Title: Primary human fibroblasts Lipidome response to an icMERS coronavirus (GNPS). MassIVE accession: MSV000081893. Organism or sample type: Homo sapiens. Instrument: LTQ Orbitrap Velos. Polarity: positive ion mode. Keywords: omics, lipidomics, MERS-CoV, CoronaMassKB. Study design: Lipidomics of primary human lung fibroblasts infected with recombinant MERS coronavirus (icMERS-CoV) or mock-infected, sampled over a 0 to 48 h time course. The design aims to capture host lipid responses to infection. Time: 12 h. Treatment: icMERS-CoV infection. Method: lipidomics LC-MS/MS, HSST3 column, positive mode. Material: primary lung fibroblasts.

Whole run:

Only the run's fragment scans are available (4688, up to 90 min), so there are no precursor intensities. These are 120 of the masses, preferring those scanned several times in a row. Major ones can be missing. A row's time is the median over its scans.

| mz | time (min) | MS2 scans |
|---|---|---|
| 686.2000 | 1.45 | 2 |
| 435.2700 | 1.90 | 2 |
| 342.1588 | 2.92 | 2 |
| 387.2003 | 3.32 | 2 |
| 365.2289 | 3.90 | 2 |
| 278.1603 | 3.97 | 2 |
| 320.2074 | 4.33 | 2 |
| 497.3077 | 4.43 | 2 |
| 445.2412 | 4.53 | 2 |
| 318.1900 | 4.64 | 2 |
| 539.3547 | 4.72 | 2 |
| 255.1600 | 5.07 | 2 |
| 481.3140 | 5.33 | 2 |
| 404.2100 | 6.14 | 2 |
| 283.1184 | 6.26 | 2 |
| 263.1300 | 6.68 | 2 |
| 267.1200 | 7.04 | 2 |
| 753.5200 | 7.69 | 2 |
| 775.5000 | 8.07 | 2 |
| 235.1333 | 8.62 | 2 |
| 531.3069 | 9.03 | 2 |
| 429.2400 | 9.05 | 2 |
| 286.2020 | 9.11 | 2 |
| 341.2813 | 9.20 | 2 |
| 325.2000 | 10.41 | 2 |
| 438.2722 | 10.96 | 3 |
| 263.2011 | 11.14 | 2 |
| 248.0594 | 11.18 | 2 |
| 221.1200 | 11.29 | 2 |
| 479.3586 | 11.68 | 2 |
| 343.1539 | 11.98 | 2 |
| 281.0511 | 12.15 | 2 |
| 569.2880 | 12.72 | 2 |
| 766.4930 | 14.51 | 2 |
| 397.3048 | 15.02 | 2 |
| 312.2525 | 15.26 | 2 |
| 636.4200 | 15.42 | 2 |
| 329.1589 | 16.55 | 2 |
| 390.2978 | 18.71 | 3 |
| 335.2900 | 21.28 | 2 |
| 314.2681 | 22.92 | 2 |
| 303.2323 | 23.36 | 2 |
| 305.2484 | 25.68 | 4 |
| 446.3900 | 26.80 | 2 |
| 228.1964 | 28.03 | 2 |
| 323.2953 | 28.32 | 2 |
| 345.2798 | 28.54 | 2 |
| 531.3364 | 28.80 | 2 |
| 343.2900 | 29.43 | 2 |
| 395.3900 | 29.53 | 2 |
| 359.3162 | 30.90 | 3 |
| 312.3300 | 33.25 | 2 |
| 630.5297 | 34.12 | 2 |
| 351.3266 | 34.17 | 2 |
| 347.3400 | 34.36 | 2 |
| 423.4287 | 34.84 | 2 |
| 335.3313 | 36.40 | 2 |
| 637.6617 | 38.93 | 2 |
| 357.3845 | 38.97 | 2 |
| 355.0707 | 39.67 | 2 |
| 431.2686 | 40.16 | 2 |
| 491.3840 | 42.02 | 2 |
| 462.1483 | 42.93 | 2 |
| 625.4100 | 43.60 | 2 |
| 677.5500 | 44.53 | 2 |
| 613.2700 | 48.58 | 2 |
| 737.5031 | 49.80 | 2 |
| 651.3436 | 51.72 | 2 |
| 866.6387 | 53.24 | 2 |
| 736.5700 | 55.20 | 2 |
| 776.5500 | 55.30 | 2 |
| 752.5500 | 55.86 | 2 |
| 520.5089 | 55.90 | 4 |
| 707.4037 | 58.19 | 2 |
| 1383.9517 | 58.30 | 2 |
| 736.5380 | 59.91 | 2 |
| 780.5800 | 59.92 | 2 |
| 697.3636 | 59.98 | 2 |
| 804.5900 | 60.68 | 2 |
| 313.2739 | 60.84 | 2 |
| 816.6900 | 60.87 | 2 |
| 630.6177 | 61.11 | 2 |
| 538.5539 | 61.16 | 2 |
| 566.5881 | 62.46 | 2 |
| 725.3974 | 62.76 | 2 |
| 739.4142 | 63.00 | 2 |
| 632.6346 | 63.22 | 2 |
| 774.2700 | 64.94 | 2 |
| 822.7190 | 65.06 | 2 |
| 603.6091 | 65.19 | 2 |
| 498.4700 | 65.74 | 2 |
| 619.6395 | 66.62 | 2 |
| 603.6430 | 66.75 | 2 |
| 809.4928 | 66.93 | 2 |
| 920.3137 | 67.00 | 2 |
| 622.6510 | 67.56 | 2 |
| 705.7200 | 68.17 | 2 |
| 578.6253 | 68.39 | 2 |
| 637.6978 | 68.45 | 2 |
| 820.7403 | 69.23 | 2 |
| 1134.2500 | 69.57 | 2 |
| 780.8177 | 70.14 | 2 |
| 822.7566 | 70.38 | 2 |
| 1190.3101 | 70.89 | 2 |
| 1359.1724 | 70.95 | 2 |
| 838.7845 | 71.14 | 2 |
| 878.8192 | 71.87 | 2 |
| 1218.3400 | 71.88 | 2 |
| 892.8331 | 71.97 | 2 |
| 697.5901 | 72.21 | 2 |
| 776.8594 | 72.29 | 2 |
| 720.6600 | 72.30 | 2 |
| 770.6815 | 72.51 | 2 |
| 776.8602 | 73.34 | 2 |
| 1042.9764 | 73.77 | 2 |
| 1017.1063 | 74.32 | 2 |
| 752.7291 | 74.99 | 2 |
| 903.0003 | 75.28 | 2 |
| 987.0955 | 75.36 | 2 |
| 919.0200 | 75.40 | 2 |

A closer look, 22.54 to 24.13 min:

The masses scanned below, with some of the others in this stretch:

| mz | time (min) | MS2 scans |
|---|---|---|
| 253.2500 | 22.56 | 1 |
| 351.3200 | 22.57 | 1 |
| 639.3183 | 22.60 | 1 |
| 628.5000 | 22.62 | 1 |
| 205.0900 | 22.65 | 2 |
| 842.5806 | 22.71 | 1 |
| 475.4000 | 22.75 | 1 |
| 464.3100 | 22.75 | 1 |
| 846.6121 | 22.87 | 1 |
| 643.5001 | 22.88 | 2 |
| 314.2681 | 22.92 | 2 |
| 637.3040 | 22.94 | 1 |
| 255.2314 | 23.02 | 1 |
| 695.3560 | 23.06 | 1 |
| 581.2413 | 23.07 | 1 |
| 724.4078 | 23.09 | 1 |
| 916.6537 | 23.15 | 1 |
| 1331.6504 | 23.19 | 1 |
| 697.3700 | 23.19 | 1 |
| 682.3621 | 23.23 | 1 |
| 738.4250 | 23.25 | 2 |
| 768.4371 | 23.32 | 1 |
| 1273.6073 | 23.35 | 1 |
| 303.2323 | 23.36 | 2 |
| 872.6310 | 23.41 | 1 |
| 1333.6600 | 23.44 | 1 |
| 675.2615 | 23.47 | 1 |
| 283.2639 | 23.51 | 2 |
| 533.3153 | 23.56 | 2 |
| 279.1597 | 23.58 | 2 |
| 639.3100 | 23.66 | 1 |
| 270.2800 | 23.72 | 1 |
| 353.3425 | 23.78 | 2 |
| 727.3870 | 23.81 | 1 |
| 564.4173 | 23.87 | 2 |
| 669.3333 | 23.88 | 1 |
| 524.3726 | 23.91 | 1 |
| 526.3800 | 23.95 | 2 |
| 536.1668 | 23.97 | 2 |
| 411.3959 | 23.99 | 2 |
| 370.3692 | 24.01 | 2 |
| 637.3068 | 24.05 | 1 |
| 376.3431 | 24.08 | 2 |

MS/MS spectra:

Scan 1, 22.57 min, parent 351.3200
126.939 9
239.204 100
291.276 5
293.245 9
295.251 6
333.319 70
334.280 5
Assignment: Tentative composition C19H39N6+. This scan alone may not settle the call. Some main peaks are unassigned, so the spectrum may be mixed.

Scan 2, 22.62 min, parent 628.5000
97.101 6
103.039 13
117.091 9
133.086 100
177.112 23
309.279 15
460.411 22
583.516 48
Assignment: C32H70NO10+; most likely C32H66O10 as [M+NH4]+. No structure assigned. (p = 0.97).
Annotated peaks:
  309.279: C20H37O2+
  177.112: C8H17O4+
  133.086: C6H13O3+
  117.091: C6H13O2+
  103.039: C4H7O3+
  97.101: C7H13+

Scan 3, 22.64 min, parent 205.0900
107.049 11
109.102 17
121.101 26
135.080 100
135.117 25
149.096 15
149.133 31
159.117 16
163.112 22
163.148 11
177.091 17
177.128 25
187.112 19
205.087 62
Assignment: Low-mass fragments fit 109.102 C8H13+.

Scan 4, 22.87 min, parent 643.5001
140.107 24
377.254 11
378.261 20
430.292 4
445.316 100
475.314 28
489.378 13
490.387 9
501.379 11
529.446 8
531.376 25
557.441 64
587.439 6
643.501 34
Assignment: Tentative formulas, best first: C39H67N2O5+, score 0.09.

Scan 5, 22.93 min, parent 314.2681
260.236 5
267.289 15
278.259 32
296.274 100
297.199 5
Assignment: Composition C18H36NO3+; not identified further. This scan alone may not settle the call. Some main peaks are unassigned, so the spectrum may be mixed.

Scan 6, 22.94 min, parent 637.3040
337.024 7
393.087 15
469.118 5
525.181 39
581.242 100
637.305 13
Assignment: Tentative composition C33H51O8P2+. Another ion of the same compound would help confirm this. (p = 0.63).
Annotated peaks:
  637.305: precursor
  581.242: C29H43O8P2+
  525.181: C25H35O8P2+
  469.118: C21H27O8P2+
  393.087: C15H23O8P2+

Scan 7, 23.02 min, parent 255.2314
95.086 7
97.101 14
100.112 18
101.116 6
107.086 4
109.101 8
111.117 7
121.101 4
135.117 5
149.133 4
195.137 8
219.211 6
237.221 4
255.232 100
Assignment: Composition C16H31O2+; not identified further. (p = 1.00).
Annotated peaks:
  255.232: precursor
  237.221: C16H29O+
  219.211: C16H27+
  135.117: C10H15+
  121.101: C9H13+
  111.117: C8H15+
  109.101: C8H13+
  107.086: C8H11+
  97.101: C7H13+
  95.086: C7H11+

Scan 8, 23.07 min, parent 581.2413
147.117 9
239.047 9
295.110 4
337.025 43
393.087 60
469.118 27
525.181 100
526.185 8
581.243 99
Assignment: Precursor loses C4H8 to 525.181. Low-mass fragments fit 147.117 C11H15+.

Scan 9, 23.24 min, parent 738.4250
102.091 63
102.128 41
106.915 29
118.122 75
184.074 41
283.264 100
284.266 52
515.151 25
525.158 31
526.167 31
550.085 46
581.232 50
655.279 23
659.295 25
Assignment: Low-mass fragments fit 118.122 C6H16NO+, 102.128 C6H16N+.

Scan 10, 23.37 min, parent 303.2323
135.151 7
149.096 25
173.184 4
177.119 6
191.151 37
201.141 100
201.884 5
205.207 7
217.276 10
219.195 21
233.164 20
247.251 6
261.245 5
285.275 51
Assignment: Composition C20H31O2+; not identified further. This scan alone may not settle the call. Some main peaks are unassigned, so the spectrum may be mixed.

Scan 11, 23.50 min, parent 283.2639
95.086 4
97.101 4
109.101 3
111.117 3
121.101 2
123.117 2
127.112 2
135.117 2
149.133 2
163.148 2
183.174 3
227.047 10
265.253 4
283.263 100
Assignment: C18H35O2+; most likely C18H34O2 as [M+H]+. No structure assigned. (p = 0.74).
Annotated peaks:
  283.263: precursor
  265.253: C18H33O+
  183.174: C12H23O+
  149.133: C11H17+
  135.117: C10H15+
  127.112: C8H15O+
  123.117: C9H15+
  121.101: C9H13+
  111.117: C8H15+
  109.101: C8H13+
  97.101: C7H13+
  95.086: C7H11+

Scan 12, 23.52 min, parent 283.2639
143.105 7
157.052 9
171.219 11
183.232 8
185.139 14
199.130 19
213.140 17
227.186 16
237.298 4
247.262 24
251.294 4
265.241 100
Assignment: Composition C18H35O2+; not identified further. This scan alone may not settle the call. Some main peaks are unassigned, so the spectrum may be mixed.

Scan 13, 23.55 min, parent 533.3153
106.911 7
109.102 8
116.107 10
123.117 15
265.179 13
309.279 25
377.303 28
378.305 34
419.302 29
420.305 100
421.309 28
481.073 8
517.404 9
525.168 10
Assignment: Low-mass fragments fit 123.117 C9H15+, 109.102 C8H13+.

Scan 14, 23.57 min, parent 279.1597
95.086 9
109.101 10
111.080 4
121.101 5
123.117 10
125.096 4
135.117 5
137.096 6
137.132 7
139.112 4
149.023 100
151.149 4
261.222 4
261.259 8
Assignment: C16H23O4+; most likely C16H22O4 as [M+H]+. No structure assigned. (p = 0.97).
Possible structures for C16H22O4 [M+H]+ (probability):
  Dibutyl phthalate, CCCCOC(=O)c1ccccc1C(=O)OCCCC (0.20)
  Diisobutyl phthalate, CC(C)COC(=O)c1ccccc1C(=O)OCC(C)C (0.11)
  MEHP, CCCCC(CC)COC(=O)c1ccccc1C(=O)O (0.06)
  Octyl hydrogen phthalate, CCCCCCCCOC(=O)c1ccccc1C(=O)O (0.04)
  not listed (0.59)
Annotated peaks:
  151.149: C11H19+
  149.023: C8H5O3+
  139.112: C9H15O+
  137.132: C10H17+
  137.096: C9H13O+
  135.117: C10H15+
  125.096: C8H13O+
  123.117: C9H15+
  121.101: C9H13+
  111.080: C7H11O+
  109.101: C8H13+
  95.086: C7H11+

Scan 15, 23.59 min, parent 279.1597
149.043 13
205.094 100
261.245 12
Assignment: Composition C16H23O4+; not identified further. This scan alone may not settle the call. Some main peaks are unassigned, so the spectrum may be mixed.

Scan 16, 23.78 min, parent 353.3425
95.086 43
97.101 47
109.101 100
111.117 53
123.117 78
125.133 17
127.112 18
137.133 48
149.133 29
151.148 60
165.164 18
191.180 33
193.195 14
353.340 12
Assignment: C23H45O2+; most likely C23H44O2 as [M+H]+. No structure assigned. (p = 0.93).
Annotated peaks:
  353.340: precursor
  193.195: C14H25+
  191.180: C14H23+
  165.164: C12H21+
  151.148: C11H19+
  149.133: C11H17+
  137.133: C10H17+
  127.112: C8H15O+
  125.133: C9H17+
  123.117: C9H15+
  111.117: C8H15+
  109.101: C8H13+
  97.101: C7H13+
  95.086: C7H11+

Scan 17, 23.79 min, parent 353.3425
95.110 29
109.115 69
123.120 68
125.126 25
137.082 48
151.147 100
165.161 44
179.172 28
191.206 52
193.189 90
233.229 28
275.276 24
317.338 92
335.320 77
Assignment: Composition C23H45O2+; not identified further. This scan alone may not settle the call. Some main peaks are unassigned, so the spectrum may be mixed.

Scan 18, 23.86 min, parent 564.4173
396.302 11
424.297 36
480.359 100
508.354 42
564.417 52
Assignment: Tentative composition C35H54N3O3+. (p = 0.52).
Annotated peaks:
  564.417: precursor
  508.354: C31H46N3O3+
  424.297: C26H38N3O2+
  396.302: C25H38N3O+

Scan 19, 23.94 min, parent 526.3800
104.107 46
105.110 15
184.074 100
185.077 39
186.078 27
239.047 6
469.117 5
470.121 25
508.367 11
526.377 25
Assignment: Tentative composition C26H55NO7P+. What was isolated is the M+2 isotope of that ion. (p = 0.57)

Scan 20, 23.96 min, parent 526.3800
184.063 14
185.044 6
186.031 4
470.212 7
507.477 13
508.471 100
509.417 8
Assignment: Tentative composition C26H55NO7P+. What was isolated is the M+2 isotope of that ion.

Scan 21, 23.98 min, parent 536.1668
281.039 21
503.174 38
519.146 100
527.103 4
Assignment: Likely siloxane background ion. This scan alone may not settle the call. (p = 0.93)

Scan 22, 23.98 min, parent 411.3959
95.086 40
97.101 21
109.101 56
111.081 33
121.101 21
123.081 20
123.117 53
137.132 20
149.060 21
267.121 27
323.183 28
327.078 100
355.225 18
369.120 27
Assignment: Low-mass fragments fit 123.117 C9H15+, 121.101 C9H13+, 97.101 C7H13+, 95.086 C7H11+.

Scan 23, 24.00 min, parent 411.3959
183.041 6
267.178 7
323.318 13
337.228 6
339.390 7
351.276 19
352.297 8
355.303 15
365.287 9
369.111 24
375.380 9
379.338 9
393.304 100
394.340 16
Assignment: Tentative composition C25H51N2O2+. Another ion of the same compound would help confirm this. Some main peaks are unassigned, so the spectrum may be mixed.

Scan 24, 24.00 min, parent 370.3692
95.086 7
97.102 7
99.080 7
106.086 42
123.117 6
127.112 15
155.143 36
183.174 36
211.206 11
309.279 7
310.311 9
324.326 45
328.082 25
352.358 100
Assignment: Composition C23H48NO2+; not identified further. (p = 0.98).
Possible structures for C23H47NO2 [M+H]+ (probability):
  CCCCCCCCCCCCCCCCCNCCCCCC(=O)O (0.05)
  2-[2-hydroxyethyl(nonadec-1-enyl)amino]ethanol, CCCCCCCCCCCCCCCCCC=CN(CCO)CCO (0.05)
  not listed (0.90)
Annotated peaks:
  352.358: C23H46NO+
  324.326: C21H42NO+
  310.311: C20H40NO+
  211.206: C14H27O+
  183.174: C12H23O+
  155.143: C10H19O+
  127.112: C8H15O+
  123.117: C9H15+
  106.086: C4H12NO2+
  99.080: C6H11O+
  97.102: C7H13+
  95.086: C7H11+

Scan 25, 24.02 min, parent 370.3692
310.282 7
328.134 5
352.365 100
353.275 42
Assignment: Composition C23H48NO2+; not identified further. This scan alone may not settle the call. Some main peaks are unassigned, so the spectrum may be mixed.

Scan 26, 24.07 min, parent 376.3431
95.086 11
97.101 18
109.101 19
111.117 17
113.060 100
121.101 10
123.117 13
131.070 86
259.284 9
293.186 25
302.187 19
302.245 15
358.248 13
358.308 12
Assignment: Tentative composition C21H46NO4+. (p = 0.66).
Possible structures for C21H42O4 [M+NH4]+ (probability):
  2-methyl-6-[(2R)-pentadecan-2-yl]oxyoxane-3,5-diol, CCCCCCCCCCCCCC(C)OC1OC(C)C(O)CC1O (0.30)
  not listed (0.70)
Annotated peaks:
  131.070: C6H11O3+
  123.117: C9H15+
  121.101: C9H13+
  113.060: C6H9O2+
  111.117: C8H15+
  109.101: C8H13+
  97.101: C7H13+
  95.086: C7H11+

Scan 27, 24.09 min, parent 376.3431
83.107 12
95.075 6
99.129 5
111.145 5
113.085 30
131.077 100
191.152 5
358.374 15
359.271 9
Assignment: Tentative composition C21H46NO4+. This scan alone may not settle the call.

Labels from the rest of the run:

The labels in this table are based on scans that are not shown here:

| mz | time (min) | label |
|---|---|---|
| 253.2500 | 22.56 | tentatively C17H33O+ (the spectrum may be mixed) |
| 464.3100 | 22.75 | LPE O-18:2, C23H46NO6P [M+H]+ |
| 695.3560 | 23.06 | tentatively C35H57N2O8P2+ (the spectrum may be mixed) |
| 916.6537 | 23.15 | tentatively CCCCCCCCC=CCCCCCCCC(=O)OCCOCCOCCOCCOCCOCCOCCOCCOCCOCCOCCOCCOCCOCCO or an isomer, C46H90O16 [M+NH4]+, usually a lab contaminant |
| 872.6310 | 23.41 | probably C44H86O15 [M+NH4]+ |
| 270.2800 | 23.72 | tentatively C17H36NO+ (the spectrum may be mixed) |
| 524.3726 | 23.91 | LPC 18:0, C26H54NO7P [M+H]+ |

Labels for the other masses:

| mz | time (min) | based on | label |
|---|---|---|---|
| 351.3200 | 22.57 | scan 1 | tentatively C19H39N6+ (the spectrum may be mixed) |
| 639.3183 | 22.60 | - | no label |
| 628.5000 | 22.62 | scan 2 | probably C32H66O10 [M+NH4]+ |
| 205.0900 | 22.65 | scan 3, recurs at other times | no label (perhaps background, or a peak's tail) |
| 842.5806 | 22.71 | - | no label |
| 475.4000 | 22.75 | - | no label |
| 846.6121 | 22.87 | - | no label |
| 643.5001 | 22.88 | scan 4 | no label |
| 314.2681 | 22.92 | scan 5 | probably C18H36NO3+ (the spectrum may be mixed) |
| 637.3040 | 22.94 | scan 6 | tentatively C33H51O8P2+ |
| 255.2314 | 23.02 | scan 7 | C16H31O2+ |
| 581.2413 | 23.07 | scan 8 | no label |
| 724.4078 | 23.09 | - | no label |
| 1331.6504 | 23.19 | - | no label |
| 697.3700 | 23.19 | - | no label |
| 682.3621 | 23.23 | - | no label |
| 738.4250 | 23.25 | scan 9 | no label |
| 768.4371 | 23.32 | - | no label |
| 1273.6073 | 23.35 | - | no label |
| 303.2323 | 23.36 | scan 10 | probably C20H31O2+ (the spectrum may be mixed) |
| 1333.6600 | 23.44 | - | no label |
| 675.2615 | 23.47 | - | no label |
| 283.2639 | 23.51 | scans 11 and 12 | probably C18H34O2 [M+H]+ |
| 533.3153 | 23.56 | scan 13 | no label |
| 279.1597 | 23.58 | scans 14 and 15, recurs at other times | probably C16H22O4 [M+H]+ (perhaps background, or a peak's tail) |
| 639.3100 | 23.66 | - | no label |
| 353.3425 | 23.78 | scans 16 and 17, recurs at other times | probably C23H44O2 [M+H]+ (perhaps background, or a peak's tail) |
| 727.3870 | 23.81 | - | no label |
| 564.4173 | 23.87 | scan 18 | tentatively C35H54N3O3+ |
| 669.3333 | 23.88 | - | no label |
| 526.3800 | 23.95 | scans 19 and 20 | perhaps an isotope peak of C26H55NO7P+ |
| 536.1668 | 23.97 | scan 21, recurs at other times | probably a siloxane background ion (perhaps background, or a peak's tail) |
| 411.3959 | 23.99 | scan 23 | tentatively C25H51N2O2+ (the spectrum may be mixed) |
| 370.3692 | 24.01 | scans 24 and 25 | C23H48NO2+ |
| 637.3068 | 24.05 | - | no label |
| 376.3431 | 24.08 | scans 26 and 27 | tentatively C21H46NO4+ |